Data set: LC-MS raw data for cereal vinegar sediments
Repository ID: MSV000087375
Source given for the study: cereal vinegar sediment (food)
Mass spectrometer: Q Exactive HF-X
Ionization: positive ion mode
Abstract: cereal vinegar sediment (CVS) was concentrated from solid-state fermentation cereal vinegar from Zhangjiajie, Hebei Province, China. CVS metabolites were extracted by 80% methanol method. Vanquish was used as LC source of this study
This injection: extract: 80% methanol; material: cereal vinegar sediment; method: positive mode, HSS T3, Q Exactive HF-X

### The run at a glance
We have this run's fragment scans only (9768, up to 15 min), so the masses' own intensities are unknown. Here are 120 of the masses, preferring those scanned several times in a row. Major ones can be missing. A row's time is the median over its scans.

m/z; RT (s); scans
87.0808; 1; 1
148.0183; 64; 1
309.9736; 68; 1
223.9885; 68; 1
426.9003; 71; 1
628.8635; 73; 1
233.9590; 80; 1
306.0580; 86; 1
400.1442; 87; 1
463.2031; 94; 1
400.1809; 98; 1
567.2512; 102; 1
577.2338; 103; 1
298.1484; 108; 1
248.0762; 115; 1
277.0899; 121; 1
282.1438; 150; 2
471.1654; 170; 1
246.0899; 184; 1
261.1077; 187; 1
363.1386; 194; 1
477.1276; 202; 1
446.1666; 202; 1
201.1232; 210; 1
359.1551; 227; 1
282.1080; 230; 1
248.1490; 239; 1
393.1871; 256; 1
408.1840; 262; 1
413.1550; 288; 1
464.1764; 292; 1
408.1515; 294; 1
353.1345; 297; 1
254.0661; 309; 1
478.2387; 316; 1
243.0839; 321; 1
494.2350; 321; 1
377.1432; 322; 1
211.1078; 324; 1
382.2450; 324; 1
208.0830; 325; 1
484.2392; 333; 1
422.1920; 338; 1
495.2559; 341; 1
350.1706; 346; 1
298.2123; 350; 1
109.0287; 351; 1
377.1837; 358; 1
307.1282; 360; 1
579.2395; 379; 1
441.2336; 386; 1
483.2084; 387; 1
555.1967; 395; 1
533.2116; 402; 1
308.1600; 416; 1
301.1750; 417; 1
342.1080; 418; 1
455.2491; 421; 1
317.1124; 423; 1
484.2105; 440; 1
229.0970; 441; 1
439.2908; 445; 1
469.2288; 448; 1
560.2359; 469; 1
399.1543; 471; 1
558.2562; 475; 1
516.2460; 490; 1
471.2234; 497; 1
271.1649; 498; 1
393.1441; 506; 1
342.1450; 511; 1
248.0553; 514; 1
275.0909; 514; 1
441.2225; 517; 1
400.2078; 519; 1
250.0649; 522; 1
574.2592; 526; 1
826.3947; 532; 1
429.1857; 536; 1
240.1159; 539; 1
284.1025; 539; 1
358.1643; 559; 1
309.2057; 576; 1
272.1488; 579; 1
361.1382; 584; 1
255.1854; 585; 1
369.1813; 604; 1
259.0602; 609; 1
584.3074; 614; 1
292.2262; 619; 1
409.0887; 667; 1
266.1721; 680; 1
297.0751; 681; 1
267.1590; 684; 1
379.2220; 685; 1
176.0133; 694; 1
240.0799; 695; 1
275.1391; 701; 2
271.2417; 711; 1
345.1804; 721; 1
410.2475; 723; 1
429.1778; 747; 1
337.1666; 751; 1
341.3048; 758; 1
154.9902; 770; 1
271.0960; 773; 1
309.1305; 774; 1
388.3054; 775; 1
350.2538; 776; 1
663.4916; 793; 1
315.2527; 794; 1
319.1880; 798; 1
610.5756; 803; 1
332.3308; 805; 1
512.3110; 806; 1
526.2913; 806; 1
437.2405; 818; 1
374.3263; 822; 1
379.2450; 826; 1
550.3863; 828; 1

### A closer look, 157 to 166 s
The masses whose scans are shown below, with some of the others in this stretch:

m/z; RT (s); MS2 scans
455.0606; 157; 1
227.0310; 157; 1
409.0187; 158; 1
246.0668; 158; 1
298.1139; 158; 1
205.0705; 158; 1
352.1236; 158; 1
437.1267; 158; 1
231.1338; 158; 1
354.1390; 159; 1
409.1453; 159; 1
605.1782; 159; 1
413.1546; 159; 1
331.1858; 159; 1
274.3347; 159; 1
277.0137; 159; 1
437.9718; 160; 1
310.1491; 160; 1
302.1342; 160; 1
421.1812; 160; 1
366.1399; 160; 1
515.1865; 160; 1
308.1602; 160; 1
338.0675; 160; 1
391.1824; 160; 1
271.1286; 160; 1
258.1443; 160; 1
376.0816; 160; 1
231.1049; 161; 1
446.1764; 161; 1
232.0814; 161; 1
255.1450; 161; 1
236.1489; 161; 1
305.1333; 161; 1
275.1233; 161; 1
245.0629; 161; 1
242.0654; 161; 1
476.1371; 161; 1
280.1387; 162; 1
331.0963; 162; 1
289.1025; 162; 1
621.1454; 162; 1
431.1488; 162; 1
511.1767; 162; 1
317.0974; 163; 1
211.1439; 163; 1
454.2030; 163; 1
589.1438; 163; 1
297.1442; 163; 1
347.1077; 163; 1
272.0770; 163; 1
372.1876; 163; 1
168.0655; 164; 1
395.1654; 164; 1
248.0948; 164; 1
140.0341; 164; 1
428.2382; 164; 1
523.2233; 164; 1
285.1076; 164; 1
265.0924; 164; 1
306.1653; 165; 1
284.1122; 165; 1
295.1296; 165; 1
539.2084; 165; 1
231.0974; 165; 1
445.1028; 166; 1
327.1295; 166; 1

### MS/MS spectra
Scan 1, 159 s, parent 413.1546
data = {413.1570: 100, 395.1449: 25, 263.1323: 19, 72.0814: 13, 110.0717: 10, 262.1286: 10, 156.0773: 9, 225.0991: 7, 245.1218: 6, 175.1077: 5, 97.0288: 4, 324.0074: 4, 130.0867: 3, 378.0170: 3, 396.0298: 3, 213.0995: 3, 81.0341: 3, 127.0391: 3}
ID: Neutral losses: H2O to 395.1449. By mass alone: 156.0773 C6H10N3O2+, 130.0867 C6H12NO2+, 127.0391 C6H7O3+, 110.0717 C5H8N3+, 97.0288 C5H5O2+, 81.0341 C5H5O+, 72.0814 C4H10N+. Commonly read as 110.0717 (histidine immonium), though other structures fit.

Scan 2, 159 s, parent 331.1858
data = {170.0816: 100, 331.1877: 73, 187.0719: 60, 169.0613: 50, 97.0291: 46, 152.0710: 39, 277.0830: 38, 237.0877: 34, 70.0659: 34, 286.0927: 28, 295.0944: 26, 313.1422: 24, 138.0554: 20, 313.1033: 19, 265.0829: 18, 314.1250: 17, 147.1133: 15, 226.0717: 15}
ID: By mass alone: 170.0816 C8H12NO3+, 169.0613 C7H9N2O3+, 152.0710 C8H10NO2+, 147.1133 C6H15N2O2+, 138.0554 C7H8NO2+, 97.0291 C5H5O2+, 70.0659 C4H8N+. Commonly read as 70.0659 (proline immonium), though other structures fit.

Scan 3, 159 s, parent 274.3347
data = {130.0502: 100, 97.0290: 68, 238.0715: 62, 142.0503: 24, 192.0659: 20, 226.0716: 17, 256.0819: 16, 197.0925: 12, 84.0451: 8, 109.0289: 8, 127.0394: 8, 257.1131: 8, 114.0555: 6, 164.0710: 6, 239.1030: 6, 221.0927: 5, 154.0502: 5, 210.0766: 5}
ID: Unassigned.

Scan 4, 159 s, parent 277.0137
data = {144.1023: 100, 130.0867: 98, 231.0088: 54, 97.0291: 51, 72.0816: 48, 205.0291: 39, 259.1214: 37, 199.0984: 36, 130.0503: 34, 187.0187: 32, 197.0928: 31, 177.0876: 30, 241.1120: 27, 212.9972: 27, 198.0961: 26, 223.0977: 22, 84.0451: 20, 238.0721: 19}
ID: Neutral losses: CH2O2 to 231.0088. By mass alone: 130.0503 C5H8NO3+, 97.0291 C5H5O2+, 84.0451 C4H6NO+, 72.0816 C4H10N+. Commonly read as 84.0451 (glutamate or glutamine fragment), though other structures fit.

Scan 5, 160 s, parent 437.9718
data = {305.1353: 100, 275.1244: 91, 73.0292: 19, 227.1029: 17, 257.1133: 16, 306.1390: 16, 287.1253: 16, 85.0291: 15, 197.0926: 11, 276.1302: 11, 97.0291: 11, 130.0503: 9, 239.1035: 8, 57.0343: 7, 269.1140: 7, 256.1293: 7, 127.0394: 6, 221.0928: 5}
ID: By mass alone: 130.0503 C5H8NO3+, 127.0394 C6H7O3+, 97.0291 C5H5O2+, 85.0291 C4H5O2+, 73.0292 C3H5O2+.

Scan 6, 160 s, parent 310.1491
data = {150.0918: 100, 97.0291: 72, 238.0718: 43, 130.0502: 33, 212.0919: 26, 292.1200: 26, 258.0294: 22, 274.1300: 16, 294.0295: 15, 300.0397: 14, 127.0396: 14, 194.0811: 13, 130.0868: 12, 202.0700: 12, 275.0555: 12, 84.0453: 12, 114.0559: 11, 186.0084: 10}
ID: Ion formula probably C12H24NO8+. (p = 0.56).
Peaks: 274.1300: C12H20NO6+ (2 H2O lost) | 212.0919: C10H14NO4+ | 194.0811: C10H12NO3+ | 150.0918: C9H12NO+ | 130.0868: C6H12NO2+ (C6H12O6 lost) | 130.0502: C5H8NO3+ (C7H16O5 lost) | 127.0396: C6H7O3+ | 114.0559: C5H8NO2+ (C7H16O6 lost) | 97.0291: C5H5O2+ | 84.0453: C4H6NO+

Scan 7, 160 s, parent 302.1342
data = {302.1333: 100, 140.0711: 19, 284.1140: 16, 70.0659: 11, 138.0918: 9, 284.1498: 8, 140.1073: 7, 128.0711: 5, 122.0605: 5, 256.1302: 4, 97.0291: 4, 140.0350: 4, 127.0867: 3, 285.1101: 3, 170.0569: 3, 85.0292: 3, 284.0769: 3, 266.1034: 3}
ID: Neutral losses: NH3 to 285.1101, CH2O2 to 256.1302. By mass alone: 170.0569 C6H8N3O3+, 140.1073 C8H14NO+, 140.0711 C7H10NO2+, 140.0350 C6H6NO3+, 138.0918 C8H12NO+, 128.0711 C6H10NO2+, 127.0867 C6H11N2O+, 122.0605 C7H8NO+, 97.0291 C5H5O2+, 85.0292 C4H5O2+, 70.0659 C4H8N+. Commonly read as 70.0659 (proline immonium), though other structures fit.

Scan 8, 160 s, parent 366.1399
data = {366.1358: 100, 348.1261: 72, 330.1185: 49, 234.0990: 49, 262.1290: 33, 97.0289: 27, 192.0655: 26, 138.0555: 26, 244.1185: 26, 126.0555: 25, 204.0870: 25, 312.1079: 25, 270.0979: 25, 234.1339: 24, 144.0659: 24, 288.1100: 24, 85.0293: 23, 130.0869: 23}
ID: Neutral losses: C5H8O4 to 234.0990. By mass alone: 144.0659 C6H10NO3+, 138.0555 C7H8NO2+, 130.0869 C6H12NO2+, 126.0555 C6H8NO2+, 97.0289 C5H5O2+, 85.0293 C4H5O2+.

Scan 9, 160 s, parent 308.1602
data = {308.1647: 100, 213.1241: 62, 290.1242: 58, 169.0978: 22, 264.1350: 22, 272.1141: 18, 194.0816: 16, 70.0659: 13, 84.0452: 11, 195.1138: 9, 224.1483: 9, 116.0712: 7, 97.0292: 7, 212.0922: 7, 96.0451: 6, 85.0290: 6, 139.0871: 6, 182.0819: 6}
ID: By mass alone: 169.0978 C8H13N2O2+, 139.0871 C7H11N2O+, 116.0712 C5H10NO2+, 97.0292 C5H5O2+, 96.0451 C5H6NO+, 85.0290 C4H5O2+, 84.0452 C4H6NO+, 70.0659 C4H8N+. Commonly read as 84.0452 (glutamate or glutamine fragment), 70.0659 (proline immonium), though other structures fit.

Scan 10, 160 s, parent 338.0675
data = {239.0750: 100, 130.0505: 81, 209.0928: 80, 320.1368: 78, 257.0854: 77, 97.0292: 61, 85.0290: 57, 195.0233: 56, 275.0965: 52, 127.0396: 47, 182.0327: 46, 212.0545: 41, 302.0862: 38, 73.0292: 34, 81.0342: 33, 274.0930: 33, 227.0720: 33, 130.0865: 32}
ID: By mass alone: 130.0865 C6H12NO2+, 130.0505 C5H8NO3+, 127.0396 C6H7O3+, 97.0292 C5H5O2+, 85.0290 C4H5O2+, 81.0342 C5H5O+, 73.0292 C3H5O2+.

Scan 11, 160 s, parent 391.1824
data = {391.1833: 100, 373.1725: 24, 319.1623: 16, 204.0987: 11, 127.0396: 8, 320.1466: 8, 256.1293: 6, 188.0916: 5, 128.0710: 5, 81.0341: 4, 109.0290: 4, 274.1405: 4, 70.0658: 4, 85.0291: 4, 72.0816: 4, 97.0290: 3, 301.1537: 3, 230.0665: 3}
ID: Ion formula probably C15H27N4O8+. This ion alone may not settle the call. (p = 0.89).
Peaks: 391.1833: C15H27N4O8+ precursor | 373.1725: C15H25N4O7+ (H2O lost) | 320.1466: C12H22N3O7+ (C3H5NO lost) | 319.1623: C12H23N4O6+ (C3H4O2 lost) | 301.1537: C14H23NO6+• | 274.1405: C11H20N3O5+ (C4H7NO3 lost) | 256.1293: C11H18N3O4+ (C4H9NO4 lost) | 230.0665: C9H12NO6+ (C6H15N3O2 lost) | 204.0987: C7H14N3O4+ (C8H13NO4 lost) | 188.0916: C8H14NO4+ | 128.0710: C6H10NO2+ | 127.0396: C6H7O3+ | 109.0290: C6H5O2+ | 97.0290: C5H5O2+ | 85.0291: C4H5O2+ | 81.0341: C5H5O+ | 72.0816: C4H10N+ | 70.0658: C4H8N+

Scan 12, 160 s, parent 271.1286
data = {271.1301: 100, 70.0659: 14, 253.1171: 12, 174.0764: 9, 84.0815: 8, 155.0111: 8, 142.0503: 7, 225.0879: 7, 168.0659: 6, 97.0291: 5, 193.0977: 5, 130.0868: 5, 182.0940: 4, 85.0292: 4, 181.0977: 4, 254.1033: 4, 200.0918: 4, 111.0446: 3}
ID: Ion formula C12H19N2O5+; adduct and structure open. A better scan would help confirm this. (p = 0.93).
Peaks: 271.1301: C12H19N2O5+ precursor | 254.1033: C12H16NO5+ (NH3 lost) | 225.0879: C10H13N2O4+ (C2H6O lost) | 200.0918: C9H14NO4+ (C3H5NO lost) | 193.0977: C10H13N2O2+ (C2H6O3 lost) | 182.0940: C10H14O3+• | 181.0977: C9H13N2O2+ (C3H6O3 lost) | 174.0764: C7H12NO4+ (C5H7NO lost) | 168.0659: C8H10NO3+ (C4H9NO2 lost) | 142.0503: C6H8NO3+ (C6H11NO2 lost) | 130.0868: C6H12NO2+ (C6H7NO3 lost) | 111.0446: C6H7O2+ (C6H12N2O3 lost) | 97.0291: C5H5O2+ (C7H14N2O3 lost) | 85.0292: C4H5O2+ (C8H14N2O3 lost) | 84.0815: C5H10N+ (C7H9NO5 lost) | 70.0659: C4H8N+

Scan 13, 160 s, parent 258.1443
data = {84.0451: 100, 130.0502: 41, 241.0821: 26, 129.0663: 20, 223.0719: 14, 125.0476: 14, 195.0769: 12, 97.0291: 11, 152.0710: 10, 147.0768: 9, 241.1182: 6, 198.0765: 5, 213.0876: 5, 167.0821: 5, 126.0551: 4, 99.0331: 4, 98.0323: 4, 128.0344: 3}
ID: Ion formula probably C11H20N3O4+. This ion alone may not settle the call. (p = 0.52).
Peaks: 213.0876: C9H13N2O4+ (C2H7N lost) | 198.0765: C9H12NO4+ (C2H8N2 lost) | 195.0769: C9H11N2O3+ | 167.0821: C8H11N2O2+ (C3H9NO2 lost) | 152.0710: C8H10NO2+ (C3H10N2O2 lost) | 147.0768: C5H11N2O3+ (C6H9NO lost) | 130.0502: C5H8NO3+ (C6H12N2O lost) | 129.0663: C5H9N2O2+ (C6H11NO2 lost) | 126.0551: C6H8NO2+ (C5H12N2O2 lost) | 125.0476: C6H7NO2+• | 97.0291: C5H5O2+ (C6H15N3O2 lost) | 84.0451: C4H6NO+ (C7H14N2O3 lost)

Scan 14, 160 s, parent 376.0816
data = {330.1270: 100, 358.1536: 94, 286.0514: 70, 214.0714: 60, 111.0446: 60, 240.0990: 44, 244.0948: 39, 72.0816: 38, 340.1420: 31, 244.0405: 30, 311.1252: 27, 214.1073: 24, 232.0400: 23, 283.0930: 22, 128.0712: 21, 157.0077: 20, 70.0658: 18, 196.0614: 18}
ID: Neutral losses: C5H8O4 to 244.0405. By mass alone: 128.0712 C6H10NO2+, 111.0446 C6H7O2+, 72.0816 C4H10N+, 70.0658 C4H8N+. Commonly read as 70.0658 (proline immonium), though other structures fit.

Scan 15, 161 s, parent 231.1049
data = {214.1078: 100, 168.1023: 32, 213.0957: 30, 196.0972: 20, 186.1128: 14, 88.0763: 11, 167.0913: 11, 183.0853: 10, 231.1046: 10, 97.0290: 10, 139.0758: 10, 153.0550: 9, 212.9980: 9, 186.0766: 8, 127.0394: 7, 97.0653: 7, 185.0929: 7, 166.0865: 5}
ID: Neutral losses: H2O to 213.0957. By mass alone: 127.0394 C6H7O3+, 97.0653 C6H9O+, 97.0290 C5H5O2+.

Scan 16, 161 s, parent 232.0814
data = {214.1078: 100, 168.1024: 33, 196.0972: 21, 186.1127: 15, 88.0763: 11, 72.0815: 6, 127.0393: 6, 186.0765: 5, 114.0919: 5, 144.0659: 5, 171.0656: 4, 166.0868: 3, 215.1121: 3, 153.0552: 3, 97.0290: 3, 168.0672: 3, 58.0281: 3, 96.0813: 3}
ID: Ion formula C9H14NO6+; adduct and structure open.

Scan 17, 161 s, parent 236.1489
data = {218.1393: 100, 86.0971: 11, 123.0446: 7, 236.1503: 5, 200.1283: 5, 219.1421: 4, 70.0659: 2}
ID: Likely formula C10H21NO5 ([M+H]+, ion C10H22NO5+). (p = 0.96).
Peaks: 236.1503: C10H22NO5+ precursor | 218.1393: C10H20NO4+ (H2O lost) | 200.1283: C10H18NO3+ (2 H2O lost) | 123.0446: C7H7O2+ | 86.0971: C5H12N+ (C5H10O5 lost)

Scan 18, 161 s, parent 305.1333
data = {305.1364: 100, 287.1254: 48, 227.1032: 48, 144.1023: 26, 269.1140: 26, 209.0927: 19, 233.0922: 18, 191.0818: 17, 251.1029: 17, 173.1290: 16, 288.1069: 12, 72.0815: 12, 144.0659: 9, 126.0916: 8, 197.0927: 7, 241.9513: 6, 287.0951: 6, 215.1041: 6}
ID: Formula only (level 4): ion C12H21N2O7+; adduct uncertain.
Peaks: 305.1364: C12H21N2O7+ precursor | 287.1254: C12H19N2O6+ (H2O lost) | 269.1140: C12H17N2O5+ (2 H2O lost) | 251.1029: C12H15N2O4+ (3 H2O lost) | 233.0922: C12H13N2O3+ | 227.1032: C10H15N2O4+ (C2H6O3 lost) | 215.1041: C9H15N2O4+ (C3H6O3 lost) | 209.0927: C10H13N2O3+ | 197.0927: C9H13N2O3+ (C3H8O4 lost) | 191.0818: C10H11N2O2+ | 173.1290: C8H17N2O2+ (C4H4O5 lost) | 144.1023: C7H14NO2+ (C5H7NO5 lost) | 144.0659: C6H10NO3+ (C6H11NO4 lost) | 126.0916: C7H12NO+ (C5H9NO6 lost) | 72.0815: C4H10N+

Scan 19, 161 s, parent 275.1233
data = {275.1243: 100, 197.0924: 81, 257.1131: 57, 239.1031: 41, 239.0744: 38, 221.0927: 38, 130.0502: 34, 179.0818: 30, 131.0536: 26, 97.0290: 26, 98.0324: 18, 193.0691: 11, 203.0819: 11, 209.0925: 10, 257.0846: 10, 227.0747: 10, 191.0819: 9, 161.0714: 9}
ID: Likely formula C11H18N2O6 ([M+H]+, ion C11H19N2O6+). (p = 0.98).
Peaks: 275.1243: C11H19N2O6+ precursor | 239.1031: C11H15N2O4+ (2 H2O lost) | 221.0927: C11H13N2O3+ (3 H2O lost) | 209.0925: C10H13N2O3+ | 203.0819: C11H11N2O2+ | 197.0924: C9H13N2O3+ (C2H6O3 lost) | 191.0819: C10H11N2O2+ | 179.0818: C9H11N2O2+ | 161.0714: C9H9N2O+ | 130.0502: C5H8NO3+ (C6H11NO3 lost) | 97.0290: C5H5O2+ (C6H14N2O4 lost)

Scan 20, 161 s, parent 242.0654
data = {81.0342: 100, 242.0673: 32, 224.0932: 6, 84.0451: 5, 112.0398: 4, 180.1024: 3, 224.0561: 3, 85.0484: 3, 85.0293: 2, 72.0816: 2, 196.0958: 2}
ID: Ion formula C10H12NO6+; adduct and structure open. (p = 0.97).
Peaks: 242.0673: C10H12NO6+ precursor | 84.0451: C4H6NO+ (C6H6O5 lost) | 81.0342: C5H5O+ (C5H7NO5 lost)

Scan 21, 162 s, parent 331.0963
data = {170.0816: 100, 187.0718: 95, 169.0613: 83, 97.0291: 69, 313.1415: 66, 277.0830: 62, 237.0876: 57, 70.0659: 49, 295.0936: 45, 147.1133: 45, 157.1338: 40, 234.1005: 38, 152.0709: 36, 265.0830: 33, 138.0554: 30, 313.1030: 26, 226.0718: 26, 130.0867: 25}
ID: By mass alone: 170.0816 C8H12NO3+, 169.0613 C7H9N2O3+, 157.1338 C8H17N2O+, 152.0709 C8H10NO2+, 147.1133 C6H15N2O2+, 138.0554 C7H8NO2+, 130.0867 C6H12NO2+, 97.0291 C5H5O2+, 70.0659 C4H8N+. Commonly read as 70.0659 (proline immonium), though other structures fit.

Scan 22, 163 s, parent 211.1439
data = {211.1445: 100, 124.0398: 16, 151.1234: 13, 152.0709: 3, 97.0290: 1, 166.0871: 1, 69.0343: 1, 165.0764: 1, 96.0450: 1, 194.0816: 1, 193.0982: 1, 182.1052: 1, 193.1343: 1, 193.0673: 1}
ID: Likely formula C11H18N2O2 ([M+H]+, ion C11H19N2O2+). (p = 0.73).
Peaks: 211.1445: C11H19N2O2+ precursor | 166.0871: C9H12NO2+ (C2H7N lost) | 152.0709: C8H10NO2+ (C3H9N lost) | 151.1234: C9H15N2+ (C2H4O2 lost) | 124.0398: C6H6NO2+ (C5H13N lost) | 97.0290: C5H5O2+ (C6H14N2 lost) | 96.0450: C5H6NO+ (C6H13NO lost) | 69.0343: C4H5O+ (C7H14N2O lost)

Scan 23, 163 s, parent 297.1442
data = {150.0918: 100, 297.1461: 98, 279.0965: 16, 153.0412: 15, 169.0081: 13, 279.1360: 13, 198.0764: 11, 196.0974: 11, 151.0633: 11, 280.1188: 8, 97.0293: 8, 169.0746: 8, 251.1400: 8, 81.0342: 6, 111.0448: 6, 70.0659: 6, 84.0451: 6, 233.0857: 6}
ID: Likely formula C14H20N2O5 ([M+H]+, ion C14H21N2O5+). (p = 0.72).
Peaks: 297.1461: C14H21N2O5+ precursor | 280.1188: C14H18NO5+ (NH3 lost) | 279.1360: C14H19N2O4+ (H2O lost) | 251.1400: C13H19N2O3+ (CH2O2 lost) | 198.0764: C9H12NO4+ (C5H9NO lost) | 196.0974: C10H14NO3+ (C4H7NO2 lost) | 151.0633: C8H9NO2+• | 150.0918: C9H12NO+ (C5H9NO4 lost) | 111.0448: C6H7O2+ (C8H14N2O3 lost) | 97.0293: C5H5O2+ | 84.0451: C4H6NO+ | 81.0342: C5H5O+ | 70.0659: C4H8N+

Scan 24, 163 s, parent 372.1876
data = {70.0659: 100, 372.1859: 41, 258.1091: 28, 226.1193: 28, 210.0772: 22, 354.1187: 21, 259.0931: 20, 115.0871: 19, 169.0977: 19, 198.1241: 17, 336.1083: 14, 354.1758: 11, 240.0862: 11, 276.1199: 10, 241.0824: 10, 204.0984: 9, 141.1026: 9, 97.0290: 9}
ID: Likely formula C15H25N5O6 ([M+H]+, ion C15H26N5O6+). (p = 0.97). Likely class: Polypeptides.
Structure candidates for C15H25N5O6 [M+H]+, most likely first: CC(NC(=O)C1CCCN1)C(=O)NCC(=O)NC(CCC(N)=O)C(=O)O (in silico), p=0.19 | Pro-Gln-Gln, NC(=O)CCC(NC(=O)C(CCC(N)=O)NC(=O)C1CCCN1)C(=O)O, p=0.05 | something else, p=0.76
Peaks: 372.1859: C15H26N5O6+ precursor | 276.1199: C10H18N3O6+ (C5H8N2 lost) | 259.0931: C10H15N2O6+ (C5H11N3 lost) | 258.1091: C10H16N3O5+ (C5H10N2O lost) | 241.0824: C10H13N2O5+ (C5H13N3O lost) | 240.0862: C9H12N4O4+• | 226.1193: C10H16N3O3+ (C5H10N2O3 lost) | 210.0772: C10H12NO4+ (C5H14N4O2 lost) | 204.0984: C7H14N3O4+ (C8H12N2O2 lost) | 198.1241: C9H16N3O2+ (C6H10N2O4 lost) | 169.0977: C8H13N2O2+ | 141.1026: C7H13N2O+ | 115.0871: C5H11N2O+ | 97.0290: C5H5O2+ | 70.0659: C4H8N+

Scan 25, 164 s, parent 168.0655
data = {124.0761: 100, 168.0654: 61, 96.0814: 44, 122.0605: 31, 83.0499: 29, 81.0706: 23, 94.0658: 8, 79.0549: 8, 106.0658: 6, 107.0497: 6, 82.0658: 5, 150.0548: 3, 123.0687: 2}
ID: Ion formula C8H10NO3+; adduct and structure open. Possibly formed in the source. (p = 0.93).
Peaks: 168.0654: C8H10NO3+ precursor | 124.0761: C7H10NO+ (CO2 lost) | 122.0605: C7H8NO+ (CH2O2 lost) | 107.0497: C7H7O+ (CH3NO2 lost) | 106.0658: C7H8N+ (CH2O3 lost) | 96.0814: C6H10N+ (C2O3 lost) | 94.0658: C6H8N+ (C2H2O3 lost) | 83.0499: C5H7O+ (C3H3NO2 lost) | 82.0658: C5H8N+ (C3H2O3 lost) | 81.0706: C6H9+ (C2HNO3 lost) | 79.0549: C6H7+ (C2H3NO3 lost)

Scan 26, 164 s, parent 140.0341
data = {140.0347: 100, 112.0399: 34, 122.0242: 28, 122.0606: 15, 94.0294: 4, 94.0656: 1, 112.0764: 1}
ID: Likely formula C6H5NO3 ([M+H]+, ion C6H6NO3+). (p = 0.97).
Structure candidates for C6H5NO3 [M+H]+, most likely first: 2-oxo-1H-pyridine-3-carboxylic acid, O=C(O)c1ccc[nH]c1=O, p=0.23 | 5-hydroxy-6-oxo-1H-pyridine-2-carbaldehyde, O=Cc1ccc(O)c(=O)[nH]1, p=0.04 | something else, p=0.73
Peaks: 140.0347: C6H6NO3+ precursor | 122.0242: C6H4NO2+ (H2O lost) | 112.0399: C5H6NO2+ (CO lost) | 94.0294: C5H4NO+ (CH2O2 lost)

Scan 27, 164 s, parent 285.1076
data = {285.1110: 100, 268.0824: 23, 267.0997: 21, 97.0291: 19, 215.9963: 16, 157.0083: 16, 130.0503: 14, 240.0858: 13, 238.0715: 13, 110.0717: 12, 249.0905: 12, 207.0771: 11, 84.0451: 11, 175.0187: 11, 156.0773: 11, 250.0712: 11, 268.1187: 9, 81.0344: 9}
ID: Ion formula C12H17N2O6+; adduct and structure open. (p = 0.97).
Peaks: 285.1110: C12H17N2O6+ precursor | 268.0824: C12H14NO6+ (NH3 lost) | 250.0712: C12H12NO5+ (H2O + NH3 lost) | 238.0715: C11H12NO5+ (CH5NO lost) | 207.0771: C10H11N2O3+ (C2H6O3 lost) | 130.0503: C5H8NO3+ (C7H9NO3 lost) | 97.0291: C5H5O2+ (C7H12N2O4 lost) | 84.0451: C4H6NO+ | 81.0344: C5H5O+

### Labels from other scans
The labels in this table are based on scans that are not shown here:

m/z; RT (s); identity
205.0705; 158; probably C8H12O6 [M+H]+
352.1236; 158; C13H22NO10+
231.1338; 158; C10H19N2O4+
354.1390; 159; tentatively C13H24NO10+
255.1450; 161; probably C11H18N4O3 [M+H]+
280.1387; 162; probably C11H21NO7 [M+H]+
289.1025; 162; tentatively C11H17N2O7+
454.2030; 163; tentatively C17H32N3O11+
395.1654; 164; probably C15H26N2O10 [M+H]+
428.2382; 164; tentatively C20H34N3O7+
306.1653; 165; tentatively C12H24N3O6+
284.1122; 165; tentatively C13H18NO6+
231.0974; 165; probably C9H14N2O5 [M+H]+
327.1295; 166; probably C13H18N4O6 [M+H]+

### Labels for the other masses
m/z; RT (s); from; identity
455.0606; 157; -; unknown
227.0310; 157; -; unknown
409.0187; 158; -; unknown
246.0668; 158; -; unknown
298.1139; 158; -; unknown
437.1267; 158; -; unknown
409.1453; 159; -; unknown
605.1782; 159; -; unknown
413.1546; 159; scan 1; unknown
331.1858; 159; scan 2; unknown
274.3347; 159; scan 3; unknown
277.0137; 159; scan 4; unknown
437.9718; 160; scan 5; unknown
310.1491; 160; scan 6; tentatively C12H24NO8+
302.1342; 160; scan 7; unknown
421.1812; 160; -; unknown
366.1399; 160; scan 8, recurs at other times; unknown (perhaps background, or a peak's tail)
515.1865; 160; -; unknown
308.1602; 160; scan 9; unknown
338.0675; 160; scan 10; unknown
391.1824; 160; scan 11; tentatively C15H27N4O8+
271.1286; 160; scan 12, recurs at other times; probably C12H19N2O5+ (perhaps background, or a peak's tail)
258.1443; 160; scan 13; tentatively C11H20N3O4+
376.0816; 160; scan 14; unknown
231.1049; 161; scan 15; unknown
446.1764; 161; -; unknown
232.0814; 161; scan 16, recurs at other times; probably C9H14NO6+ (perhaps background, or a peak's tail)
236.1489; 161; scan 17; probably C10H21NO5 [M+H]+
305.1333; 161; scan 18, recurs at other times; C12H21N2O7+ (perhaps background, or a peak's tail)
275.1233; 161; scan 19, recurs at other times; probably C11H18N2O6 [M+H]+ (perhaps background, or a peak's tail)
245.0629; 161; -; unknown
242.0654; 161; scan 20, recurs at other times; C10H12NO6+ (perhaps background, or a peak's tail)
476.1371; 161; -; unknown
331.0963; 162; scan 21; unknown
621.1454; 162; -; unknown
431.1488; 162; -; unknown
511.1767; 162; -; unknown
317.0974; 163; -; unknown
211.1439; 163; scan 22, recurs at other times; probably C11H18N2O2 [M+H]+ (perhaps background, or a peak's tail)
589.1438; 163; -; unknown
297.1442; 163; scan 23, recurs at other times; probably C14H20N2O5 [M+H]+ (perhaps background, or a peak's tail)
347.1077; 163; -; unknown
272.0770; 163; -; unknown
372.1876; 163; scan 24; probably C15H25N5O6 [M+H]+
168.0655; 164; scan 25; C8H10NO3+
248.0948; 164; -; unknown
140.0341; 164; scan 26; probably C6H5NO3 [M+H]+
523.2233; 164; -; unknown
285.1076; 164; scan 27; C12H17N2O6+
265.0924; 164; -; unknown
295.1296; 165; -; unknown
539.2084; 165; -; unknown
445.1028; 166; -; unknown